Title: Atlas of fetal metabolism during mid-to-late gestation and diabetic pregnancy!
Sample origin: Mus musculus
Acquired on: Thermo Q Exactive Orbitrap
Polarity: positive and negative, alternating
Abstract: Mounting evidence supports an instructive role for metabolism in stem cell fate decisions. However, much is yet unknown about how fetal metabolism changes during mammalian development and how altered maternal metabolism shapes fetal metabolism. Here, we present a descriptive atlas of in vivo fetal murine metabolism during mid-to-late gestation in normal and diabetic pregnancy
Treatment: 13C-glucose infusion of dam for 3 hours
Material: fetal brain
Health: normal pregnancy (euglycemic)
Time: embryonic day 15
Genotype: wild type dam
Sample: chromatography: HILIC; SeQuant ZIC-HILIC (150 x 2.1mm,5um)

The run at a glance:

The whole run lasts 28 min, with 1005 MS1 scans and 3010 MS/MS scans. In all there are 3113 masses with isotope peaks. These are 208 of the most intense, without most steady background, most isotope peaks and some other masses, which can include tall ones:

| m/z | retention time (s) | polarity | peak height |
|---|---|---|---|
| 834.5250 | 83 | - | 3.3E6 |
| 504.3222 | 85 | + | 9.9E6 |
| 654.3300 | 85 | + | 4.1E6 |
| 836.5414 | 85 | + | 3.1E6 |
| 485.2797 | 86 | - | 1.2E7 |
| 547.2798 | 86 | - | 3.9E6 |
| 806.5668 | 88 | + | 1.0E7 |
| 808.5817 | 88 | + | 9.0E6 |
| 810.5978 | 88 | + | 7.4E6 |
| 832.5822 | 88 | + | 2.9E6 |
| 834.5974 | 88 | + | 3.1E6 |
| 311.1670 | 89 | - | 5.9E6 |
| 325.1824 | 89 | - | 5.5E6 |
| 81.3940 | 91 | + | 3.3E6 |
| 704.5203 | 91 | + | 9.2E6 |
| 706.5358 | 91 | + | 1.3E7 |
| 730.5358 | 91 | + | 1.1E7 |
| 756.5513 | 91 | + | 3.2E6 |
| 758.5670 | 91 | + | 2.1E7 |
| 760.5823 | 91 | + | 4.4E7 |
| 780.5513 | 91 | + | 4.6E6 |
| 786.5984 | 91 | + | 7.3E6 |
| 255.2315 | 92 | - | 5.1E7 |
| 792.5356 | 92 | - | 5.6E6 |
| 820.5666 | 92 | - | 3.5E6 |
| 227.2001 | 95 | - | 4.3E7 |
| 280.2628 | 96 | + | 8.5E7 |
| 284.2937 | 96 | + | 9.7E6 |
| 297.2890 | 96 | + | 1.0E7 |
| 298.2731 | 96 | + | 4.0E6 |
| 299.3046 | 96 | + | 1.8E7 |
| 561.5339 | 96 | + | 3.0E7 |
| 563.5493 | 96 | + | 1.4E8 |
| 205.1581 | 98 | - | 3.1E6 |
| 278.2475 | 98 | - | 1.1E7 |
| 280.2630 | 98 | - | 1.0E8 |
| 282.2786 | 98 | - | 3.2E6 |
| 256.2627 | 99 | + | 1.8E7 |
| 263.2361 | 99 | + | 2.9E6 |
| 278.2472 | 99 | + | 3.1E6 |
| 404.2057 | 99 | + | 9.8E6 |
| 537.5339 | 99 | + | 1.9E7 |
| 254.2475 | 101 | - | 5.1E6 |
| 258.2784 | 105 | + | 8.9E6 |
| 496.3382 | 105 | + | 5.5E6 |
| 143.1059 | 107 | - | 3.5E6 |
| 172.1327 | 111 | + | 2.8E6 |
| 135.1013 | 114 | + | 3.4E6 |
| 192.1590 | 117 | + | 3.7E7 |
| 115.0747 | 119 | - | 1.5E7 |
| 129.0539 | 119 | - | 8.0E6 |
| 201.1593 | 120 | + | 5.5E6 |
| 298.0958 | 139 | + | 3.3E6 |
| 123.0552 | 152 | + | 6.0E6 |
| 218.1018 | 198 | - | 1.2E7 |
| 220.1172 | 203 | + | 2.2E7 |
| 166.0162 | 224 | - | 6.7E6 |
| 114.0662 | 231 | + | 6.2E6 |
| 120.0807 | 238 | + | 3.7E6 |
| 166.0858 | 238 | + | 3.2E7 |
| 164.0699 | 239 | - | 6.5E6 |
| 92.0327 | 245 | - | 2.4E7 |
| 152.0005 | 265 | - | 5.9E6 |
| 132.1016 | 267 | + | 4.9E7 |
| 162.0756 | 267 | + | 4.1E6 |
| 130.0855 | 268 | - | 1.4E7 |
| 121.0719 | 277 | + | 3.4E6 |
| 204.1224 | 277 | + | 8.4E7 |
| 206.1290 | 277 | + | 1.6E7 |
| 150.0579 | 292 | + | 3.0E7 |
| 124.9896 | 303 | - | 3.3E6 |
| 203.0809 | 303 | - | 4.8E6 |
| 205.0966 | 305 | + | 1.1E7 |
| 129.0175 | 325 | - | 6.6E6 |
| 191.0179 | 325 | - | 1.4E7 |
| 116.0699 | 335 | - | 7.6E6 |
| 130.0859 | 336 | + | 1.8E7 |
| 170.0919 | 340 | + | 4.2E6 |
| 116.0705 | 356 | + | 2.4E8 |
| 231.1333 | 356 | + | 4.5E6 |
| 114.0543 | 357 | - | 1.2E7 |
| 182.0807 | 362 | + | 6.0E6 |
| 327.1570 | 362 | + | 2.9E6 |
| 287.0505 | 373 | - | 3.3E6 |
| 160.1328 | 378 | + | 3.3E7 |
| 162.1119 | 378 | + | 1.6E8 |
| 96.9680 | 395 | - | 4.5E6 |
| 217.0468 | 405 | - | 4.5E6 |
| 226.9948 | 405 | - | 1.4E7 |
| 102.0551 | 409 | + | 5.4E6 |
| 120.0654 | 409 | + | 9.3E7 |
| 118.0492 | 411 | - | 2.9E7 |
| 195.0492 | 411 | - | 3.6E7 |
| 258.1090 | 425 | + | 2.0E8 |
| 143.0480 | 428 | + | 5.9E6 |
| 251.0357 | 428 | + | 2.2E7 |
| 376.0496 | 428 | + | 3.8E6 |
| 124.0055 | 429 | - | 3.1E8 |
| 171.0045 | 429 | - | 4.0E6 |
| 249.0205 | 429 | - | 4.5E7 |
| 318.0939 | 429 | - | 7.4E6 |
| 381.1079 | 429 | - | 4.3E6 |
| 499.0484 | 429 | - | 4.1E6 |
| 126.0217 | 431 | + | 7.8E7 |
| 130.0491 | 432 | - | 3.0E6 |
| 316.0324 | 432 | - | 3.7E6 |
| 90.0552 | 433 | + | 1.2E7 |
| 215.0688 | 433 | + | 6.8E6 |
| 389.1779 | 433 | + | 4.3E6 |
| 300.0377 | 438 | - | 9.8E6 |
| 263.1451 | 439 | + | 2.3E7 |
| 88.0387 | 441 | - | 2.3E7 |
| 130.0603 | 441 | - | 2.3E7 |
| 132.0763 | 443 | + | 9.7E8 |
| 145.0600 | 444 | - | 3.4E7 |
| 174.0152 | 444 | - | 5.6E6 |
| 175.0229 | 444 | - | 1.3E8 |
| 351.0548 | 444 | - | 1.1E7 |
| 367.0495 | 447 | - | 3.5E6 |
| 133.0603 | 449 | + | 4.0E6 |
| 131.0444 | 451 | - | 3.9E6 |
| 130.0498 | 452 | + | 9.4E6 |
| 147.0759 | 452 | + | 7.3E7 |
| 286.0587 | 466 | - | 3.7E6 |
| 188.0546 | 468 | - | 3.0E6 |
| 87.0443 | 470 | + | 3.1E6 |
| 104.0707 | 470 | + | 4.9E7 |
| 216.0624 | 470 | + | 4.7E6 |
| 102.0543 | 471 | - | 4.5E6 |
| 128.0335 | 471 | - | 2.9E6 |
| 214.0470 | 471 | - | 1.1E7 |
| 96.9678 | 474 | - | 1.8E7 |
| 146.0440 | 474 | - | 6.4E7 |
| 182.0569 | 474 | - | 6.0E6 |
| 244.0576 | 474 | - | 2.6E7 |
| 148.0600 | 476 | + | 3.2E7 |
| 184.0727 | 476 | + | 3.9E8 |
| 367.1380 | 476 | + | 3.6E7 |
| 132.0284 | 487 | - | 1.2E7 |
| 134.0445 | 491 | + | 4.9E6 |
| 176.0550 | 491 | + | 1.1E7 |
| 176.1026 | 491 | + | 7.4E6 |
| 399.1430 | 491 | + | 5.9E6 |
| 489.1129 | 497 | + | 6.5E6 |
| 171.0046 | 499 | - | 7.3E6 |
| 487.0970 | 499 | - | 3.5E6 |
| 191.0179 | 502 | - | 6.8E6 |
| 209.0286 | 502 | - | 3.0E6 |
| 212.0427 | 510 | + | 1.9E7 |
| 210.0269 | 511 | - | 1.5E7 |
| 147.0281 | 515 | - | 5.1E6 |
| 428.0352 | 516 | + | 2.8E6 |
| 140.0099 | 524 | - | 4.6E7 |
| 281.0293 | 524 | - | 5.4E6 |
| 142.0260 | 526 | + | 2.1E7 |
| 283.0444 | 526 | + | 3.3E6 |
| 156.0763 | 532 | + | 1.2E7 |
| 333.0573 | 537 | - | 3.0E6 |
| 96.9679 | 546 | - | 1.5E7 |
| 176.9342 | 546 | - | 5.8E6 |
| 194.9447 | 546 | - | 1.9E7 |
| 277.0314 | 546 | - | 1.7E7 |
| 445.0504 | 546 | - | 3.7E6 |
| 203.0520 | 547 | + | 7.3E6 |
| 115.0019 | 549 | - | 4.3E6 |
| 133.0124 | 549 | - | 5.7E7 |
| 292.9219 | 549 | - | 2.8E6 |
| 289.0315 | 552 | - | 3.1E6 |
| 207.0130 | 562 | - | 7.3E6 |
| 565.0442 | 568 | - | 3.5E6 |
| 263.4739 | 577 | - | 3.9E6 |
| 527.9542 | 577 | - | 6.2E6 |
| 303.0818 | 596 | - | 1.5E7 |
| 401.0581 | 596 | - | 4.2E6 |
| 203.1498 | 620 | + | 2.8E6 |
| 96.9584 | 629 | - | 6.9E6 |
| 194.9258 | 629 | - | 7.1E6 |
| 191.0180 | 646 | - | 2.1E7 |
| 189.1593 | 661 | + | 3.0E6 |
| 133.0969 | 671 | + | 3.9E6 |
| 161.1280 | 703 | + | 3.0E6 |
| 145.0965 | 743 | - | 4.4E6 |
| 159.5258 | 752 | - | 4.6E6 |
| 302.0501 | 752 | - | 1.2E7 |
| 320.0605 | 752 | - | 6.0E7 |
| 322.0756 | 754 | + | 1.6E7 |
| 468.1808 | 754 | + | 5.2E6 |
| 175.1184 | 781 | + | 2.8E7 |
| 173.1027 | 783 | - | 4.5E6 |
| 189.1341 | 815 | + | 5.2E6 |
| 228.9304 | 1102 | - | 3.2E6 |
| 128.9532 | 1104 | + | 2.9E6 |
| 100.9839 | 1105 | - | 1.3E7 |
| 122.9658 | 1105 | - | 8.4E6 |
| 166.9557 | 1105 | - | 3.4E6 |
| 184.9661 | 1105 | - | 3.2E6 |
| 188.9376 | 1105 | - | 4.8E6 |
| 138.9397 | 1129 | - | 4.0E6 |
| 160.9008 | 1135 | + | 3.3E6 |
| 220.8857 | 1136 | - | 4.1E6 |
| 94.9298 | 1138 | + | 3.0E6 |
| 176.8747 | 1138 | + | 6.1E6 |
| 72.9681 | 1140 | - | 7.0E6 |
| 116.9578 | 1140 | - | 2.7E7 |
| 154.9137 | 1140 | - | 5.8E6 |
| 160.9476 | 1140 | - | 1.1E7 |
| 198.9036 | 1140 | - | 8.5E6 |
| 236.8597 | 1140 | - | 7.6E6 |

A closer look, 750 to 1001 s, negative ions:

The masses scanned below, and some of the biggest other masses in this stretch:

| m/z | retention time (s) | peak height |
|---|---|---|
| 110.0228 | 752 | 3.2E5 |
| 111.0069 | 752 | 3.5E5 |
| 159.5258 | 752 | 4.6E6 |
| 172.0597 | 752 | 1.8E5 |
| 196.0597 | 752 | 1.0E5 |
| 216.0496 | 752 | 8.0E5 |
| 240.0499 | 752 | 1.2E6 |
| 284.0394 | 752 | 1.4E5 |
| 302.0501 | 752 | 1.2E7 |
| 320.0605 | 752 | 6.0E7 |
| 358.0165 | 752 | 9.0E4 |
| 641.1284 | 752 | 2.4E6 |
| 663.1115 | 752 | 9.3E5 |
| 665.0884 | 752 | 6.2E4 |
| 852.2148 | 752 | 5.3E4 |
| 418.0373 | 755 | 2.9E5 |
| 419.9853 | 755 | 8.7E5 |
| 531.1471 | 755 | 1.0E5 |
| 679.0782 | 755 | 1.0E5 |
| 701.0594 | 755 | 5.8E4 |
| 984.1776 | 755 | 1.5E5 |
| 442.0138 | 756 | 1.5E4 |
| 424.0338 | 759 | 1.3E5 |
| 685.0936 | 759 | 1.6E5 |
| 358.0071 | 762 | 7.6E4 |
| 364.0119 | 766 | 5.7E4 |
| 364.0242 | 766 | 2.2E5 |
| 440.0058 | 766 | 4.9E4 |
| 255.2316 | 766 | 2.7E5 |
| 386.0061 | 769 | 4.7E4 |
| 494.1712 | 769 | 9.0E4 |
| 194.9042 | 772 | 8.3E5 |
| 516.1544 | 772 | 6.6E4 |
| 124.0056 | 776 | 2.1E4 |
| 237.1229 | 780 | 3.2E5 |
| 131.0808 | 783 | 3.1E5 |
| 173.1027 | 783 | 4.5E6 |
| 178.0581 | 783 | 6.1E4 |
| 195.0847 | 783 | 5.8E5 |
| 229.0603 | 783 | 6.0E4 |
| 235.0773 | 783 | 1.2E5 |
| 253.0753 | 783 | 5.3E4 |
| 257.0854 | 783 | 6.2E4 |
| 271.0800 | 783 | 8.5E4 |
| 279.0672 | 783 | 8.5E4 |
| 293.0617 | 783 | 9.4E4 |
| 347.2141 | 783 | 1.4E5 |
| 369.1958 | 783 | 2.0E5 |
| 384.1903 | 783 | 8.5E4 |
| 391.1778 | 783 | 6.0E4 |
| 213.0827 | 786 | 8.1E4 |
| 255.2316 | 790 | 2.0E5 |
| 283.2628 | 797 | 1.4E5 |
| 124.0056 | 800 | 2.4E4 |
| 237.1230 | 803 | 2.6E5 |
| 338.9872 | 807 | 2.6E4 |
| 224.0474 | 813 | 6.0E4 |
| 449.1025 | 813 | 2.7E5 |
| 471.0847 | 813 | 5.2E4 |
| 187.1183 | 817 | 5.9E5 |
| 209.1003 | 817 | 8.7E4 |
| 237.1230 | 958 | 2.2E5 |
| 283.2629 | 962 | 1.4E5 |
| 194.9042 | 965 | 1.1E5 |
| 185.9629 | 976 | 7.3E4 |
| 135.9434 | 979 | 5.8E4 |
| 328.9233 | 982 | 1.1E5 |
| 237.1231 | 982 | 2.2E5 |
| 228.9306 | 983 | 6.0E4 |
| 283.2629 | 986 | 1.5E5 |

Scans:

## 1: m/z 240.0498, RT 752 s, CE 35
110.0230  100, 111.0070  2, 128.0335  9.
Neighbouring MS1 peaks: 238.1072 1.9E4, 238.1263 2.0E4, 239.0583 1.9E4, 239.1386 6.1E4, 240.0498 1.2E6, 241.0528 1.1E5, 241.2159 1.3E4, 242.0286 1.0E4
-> Likely formula C10H11NO6 ([M-H]-, ion C10H10NO6-). This scan alone may not settle the call.

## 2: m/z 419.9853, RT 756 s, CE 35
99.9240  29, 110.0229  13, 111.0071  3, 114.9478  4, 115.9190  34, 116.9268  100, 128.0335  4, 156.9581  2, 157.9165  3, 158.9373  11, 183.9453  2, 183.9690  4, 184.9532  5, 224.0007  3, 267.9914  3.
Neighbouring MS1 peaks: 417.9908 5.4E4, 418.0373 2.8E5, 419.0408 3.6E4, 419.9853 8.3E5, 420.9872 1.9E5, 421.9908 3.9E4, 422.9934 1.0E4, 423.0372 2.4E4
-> Likely inorganic or metal-containing ion.

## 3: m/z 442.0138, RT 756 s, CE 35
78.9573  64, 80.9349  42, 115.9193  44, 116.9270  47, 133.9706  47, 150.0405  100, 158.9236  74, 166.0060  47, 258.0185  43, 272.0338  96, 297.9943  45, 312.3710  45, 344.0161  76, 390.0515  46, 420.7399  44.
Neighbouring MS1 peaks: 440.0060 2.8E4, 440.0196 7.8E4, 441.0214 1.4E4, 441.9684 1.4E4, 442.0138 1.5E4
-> [M-H]- of C10H15N5O11P2; a weak lead is Guanosine diphosphate, Nc1nc(=O)c2ncn(C3OC(COP(=O)(O)OP(=O)(O)O)C(O)C3O)c2[nH]1 or something close to it.

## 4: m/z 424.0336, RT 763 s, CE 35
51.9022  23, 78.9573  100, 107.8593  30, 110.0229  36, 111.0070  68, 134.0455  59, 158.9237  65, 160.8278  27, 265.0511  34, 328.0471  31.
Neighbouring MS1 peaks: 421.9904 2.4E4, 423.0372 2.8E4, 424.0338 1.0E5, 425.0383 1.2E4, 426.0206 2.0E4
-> Likely inorganic or metal-containing ion. This scan alone may not settle the call.

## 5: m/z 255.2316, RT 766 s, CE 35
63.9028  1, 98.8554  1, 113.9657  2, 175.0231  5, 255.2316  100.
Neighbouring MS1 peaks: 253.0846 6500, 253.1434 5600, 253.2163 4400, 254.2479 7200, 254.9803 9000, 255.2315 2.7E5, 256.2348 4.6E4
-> Ion formula probably C16H31O2-.

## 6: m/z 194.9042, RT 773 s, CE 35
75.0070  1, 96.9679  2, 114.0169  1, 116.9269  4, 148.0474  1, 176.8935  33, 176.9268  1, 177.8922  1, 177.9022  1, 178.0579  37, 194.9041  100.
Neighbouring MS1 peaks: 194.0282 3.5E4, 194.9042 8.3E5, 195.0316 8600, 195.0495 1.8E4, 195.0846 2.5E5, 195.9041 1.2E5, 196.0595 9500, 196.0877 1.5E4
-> Likely inorganic or metal-containing ion. This scan alone may not settle the call.

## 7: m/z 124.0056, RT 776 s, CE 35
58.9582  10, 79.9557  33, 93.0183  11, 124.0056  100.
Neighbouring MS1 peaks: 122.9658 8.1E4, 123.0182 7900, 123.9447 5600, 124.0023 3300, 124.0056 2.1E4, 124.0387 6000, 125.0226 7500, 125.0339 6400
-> Likely inorganic or metal-containing ion. This scan alone may not settle the call. The spectrum may be mixed.

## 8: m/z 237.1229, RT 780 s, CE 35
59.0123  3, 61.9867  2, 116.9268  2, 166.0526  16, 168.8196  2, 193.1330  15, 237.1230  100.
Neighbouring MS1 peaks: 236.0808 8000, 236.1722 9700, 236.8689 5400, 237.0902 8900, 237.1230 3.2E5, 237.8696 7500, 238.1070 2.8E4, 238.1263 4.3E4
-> Ion formula probably C12H17N2O3-. This scan alone may not settle the call.

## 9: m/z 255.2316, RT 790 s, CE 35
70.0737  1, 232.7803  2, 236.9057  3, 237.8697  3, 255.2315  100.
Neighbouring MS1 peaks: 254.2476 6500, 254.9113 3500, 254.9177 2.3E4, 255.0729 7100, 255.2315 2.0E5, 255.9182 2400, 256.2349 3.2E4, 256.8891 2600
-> Ion formula probably C16H31O2-.

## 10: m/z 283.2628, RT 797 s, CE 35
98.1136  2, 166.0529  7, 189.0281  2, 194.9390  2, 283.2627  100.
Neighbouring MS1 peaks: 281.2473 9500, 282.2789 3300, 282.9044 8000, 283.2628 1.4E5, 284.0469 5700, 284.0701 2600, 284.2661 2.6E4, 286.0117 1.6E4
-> Ion formula probably C18H35O2-.

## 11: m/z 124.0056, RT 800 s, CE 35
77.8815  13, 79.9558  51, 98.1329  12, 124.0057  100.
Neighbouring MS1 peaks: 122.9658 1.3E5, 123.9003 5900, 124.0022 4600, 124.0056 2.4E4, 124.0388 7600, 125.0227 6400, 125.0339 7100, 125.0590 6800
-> Likely inorganic or metal-containing ion.

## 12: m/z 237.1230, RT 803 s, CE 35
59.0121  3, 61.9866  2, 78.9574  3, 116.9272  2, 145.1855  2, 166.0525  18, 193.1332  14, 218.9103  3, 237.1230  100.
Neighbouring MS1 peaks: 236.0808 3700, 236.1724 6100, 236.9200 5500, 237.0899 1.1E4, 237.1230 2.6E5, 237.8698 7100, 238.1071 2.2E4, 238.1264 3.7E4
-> Ion formula probably C12H17N2O3-. This scan alone may not settle the call.

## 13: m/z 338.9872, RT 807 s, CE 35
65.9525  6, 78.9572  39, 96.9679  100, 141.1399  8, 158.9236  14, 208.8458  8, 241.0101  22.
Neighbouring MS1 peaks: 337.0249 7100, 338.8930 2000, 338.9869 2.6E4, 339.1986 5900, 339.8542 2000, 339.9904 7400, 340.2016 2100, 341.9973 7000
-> Precursor loses H3PO4 to 241.0101, C6H12O6 to 158.9236.

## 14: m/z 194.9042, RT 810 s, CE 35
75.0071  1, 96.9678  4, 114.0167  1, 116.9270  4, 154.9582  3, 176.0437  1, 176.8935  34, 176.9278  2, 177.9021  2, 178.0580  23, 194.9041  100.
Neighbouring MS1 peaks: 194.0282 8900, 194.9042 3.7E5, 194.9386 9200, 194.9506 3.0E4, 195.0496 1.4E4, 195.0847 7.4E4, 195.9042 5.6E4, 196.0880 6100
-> Likely inorganic or metal-containing ion.

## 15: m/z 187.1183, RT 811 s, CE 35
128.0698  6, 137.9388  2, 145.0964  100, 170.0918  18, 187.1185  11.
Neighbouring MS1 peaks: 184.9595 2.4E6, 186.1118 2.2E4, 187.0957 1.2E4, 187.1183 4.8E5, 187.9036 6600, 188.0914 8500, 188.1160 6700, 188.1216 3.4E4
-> [M-H]- of C7H16N4O2; best candidate, uncertain: Homoarginine, N=C(N)NCCCCC(N)C(=O)O. Much of the strong signal is not assigned to this ion.

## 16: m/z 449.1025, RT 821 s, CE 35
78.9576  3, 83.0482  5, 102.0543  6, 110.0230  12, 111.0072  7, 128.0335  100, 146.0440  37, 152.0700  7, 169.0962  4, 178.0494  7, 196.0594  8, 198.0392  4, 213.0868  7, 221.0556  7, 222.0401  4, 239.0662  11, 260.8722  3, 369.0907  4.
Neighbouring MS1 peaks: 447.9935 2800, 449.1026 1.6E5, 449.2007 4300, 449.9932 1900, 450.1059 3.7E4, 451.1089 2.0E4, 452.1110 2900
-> Ion formula probably C16H21N2O13-.

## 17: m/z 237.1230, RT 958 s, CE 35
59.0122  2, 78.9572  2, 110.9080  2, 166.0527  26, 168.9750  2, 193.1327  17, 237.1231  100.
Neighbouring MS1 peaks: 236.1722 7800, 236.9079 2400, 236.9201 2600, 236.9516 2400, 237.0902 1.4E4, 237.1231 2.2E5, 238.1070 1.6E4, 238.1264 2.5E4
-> Ion formula probably C12H17N2O3-. This scan alone may not settle the call.

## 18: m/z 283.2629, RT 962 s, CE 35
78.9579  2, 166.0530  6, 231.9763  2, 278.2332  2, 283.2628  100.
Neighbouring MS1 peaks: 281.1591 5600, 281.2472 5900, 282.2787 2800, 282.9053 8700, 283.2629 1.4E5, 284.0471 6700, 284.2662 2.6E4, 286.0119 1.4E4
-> Ion formula probably C18H35O2-.

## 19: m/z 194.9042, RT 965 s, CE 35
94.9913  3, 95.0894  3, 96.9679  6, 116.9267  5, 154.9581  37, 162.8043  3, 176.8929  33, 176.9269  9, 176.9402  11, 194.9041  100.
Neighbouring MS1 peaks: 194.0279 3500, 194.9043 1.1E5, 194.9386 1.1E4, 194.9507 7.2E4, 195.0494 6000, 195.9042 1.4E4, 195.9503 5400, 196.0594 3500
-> Likely inorganic or metal-containing ion.

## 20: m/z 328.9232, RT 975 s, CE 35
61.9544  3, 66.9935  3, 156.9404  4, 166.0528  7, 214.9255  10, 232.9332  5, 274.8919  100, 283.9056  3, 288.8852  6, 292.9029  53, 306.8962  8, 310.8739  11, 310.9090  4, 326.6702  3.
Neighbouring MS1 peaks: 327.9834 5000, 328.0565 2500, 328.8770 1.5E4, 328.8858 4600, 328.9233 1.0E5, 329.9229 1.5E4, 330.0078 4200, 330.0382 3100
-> Likely inorganic or metal-containing ion.

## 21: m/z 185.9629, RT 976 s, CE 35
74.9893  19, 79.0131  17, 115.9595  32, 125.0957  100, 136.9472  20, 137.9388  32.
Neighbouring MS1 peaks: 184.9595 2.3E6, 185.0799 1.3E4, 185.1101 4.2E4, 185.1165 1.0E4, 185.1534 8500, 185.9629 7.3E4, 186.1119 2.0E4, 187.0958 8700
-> Likely inorganic or metal-containing ion.

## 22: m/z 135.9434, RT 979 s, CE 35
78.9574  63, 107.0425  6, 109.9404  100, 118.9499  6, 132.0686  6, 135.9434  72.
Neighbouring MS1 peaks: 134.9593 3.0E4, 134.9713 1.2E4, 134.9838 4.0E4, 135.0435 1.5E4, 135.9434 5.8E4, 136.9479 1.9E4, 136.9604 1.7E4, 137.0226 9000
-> Likely inorganic or metal-containing ion.

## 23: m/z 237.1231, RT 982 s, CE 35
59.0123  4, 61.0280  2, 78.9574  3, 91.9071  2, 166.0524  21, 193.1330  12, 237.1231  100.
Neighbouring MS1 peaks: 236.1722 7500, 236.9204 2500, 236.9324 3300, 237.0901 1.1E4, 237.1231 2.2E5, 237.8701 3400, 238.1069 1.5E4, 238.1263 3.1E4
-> Ion formula probably C12H17N2O3-. This scan alone may not settle the call.
Annotated peaks:
- 166.0524 C8H8NO3-
- 193.1330 C11H17N2O-
- 237.1231 C12H17N2O3- precursor

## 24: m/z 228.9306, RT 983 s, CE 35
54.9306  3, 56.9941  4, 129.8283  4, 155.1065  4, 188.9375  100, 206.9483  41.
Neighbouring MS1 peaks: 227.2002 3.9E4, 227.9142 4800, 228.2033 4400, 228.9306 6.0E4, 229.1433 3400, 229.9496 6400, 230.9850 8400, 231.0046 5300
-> Likely inorganic or metal-containing ion.

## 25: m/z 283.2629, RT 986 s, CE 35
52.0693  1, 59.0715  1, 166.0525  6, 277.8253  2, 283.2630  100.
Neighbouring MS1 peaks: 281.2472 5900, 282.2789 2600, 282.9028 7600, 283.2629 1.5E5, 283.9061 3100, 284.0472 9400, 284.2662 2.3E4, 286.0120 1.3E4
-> Ion formula probably C18H35O2-.

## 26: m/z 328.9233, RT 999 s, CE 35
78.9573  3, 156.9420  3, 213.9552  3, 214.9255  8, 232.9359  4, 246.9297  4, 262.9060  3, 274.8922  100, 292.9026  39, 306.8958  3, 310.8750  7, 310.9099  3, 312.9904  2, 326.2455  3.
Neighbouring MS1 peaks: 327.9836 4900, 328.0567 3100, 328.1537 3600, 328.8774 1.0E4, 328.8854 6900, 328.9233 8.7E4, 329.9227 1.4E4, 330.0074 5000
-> Likely inorganic or metal-containing ion.

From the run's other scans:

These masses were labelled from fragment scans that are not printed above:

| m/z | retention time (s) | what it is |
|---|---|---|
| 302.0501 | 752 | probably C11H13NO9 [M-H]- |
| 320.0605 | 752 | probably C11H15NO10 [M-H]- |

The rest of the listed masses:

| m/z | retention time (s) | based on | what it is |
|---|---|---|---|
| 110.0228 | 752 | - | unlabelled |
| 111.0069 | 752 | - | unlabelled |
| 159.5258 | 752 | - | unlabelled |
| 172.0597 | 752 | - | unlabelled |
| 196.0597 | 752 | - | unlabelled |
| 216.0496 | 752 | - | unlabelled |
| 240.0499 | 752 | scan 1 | probably C10H11NO6 [M-H]- |
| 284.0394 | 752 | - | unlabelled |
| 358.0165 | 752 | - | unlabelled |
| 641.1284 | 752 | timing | probably [2M-H]- of the molecule that gives 320.0605 (C11H15NO10) |
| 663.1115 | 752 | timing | probably [2M+Na-2H]- of the molecule that gives 320.0605 (C11H15NO10) |
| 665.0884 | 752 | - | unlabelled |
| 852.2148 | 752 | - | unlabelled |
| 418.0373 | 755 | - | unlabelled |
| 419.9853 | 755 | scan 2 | probably an inorganic or metal-containing ion |
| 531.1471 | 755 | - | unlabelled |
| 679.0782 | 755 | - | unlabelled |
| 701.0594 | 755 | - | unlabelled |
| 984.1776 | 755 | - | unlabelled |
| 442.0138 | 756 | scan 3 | tentatively Guanosine diphosphate or an isomer, C10H15N5O11P2 [M-H]- |
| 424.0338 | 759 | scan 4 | probably an inorganic or metal-containing ion |
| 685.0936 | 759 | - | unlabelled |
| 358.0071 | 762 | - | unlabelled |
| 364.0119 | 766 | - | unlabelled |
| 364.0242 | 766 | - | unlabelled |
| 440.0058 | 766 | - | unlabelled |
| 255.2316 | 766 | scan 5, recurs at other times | tentatively C16H31O2- (perhaps background, or a peak's tail) |
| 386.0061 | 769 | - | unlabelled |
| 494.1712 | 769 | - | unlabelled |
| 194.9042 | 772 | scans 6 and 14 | probably an inorganic or metal-containing ion |
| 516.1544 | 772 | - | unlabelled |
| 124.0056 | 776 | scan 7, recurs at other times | probably an inorganic or metal-containing ion (perhaps background, or a peak's tail) |
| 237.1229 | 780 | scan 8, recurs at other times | tentatively C12H17N2O3- (perhaps background, or a peak's tail) |
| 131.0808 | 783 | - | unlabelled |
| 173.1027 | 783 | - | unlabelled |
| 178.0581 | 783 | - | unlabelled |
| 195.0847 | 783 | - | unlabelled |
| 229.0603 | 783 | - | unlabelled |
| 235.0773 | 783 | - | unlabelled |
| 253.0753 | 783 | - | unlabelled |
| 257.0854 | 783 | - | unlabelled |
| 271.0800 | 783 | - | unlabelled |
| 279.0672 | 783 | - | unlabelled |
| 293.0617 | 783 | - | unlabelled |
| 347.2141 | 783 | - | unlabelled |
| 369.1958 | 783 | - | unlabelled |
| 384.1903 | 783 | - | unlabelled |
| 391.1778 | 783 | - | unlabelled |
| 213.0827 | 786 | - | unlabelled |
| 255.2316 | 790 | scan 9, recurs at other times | tentatively C16H31O2- (perhaps background, or a peak's tail) |
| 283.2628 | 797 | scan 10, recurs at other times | tentatively C18H35O2- (perhaps background, or a peak's tail) |
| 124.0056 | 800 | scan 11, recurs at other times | probably an inorganic or metal-containing ion (perhaps background, or a peak's tail) |
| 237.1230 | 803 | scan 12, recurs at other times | tentatively C12H17N2O3- (perhaps background, or a peak's tail) |
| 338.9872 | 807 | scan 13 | unlabelled |
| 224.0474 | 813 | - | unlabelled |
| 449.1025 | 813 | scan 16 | tentatively C16H21N2O13- |
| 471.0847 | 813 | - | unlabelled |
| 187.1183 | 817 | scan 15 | tentatively Homoarginine, C7H16N4O2 [M-H]- (the spectrum may be mixed) |
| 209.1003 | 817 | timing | probably [M+Na-2H]- of the molecule that gives 187.1183 (tentatively Homoarginine) |
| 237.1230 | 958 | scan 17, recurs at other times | tentatively C12H17N2O3- (perhaps background, or a peak's tail) |
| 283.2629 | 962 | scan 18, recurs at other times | tentatively C18H35O2- (perhaps background, or a peak's tail) |
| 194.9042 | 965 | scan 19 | probably an inorganic or metal-containing ion |
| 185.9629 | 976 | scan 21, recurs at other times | probably an inorganic or metal-containing ion (perhaps background, or a peak's tail) |
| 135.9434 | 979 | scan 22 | probably an inorganic or metal-containing ion |
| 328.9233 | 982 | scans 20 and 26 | probably an inorganic or metal-containing ion |
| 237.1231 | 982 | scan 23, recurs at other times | tentatively C12H17N2O3- (perhaps background, or a peak's tail) |
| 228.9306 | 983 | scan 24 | probably an inorganic or metal-containing ion |
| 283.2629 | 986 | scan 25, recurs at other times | tentatively C18H35O2- (perhaps background, or a peak's tail) |

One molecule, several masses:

- At 752 s, 3 masses probably come from one molecule, C11H15NO10: 320.0605 [M-H]-, 641.1284 [2M-H]- and 663.1115 [2M+Na-2H]-.
- At 817 s, 2 masses probably come from one molecule, tentatively Homoarginine (C7H16N4O2): 187.1183 [M-H]- and 209.1003 [M+Na-2H]-.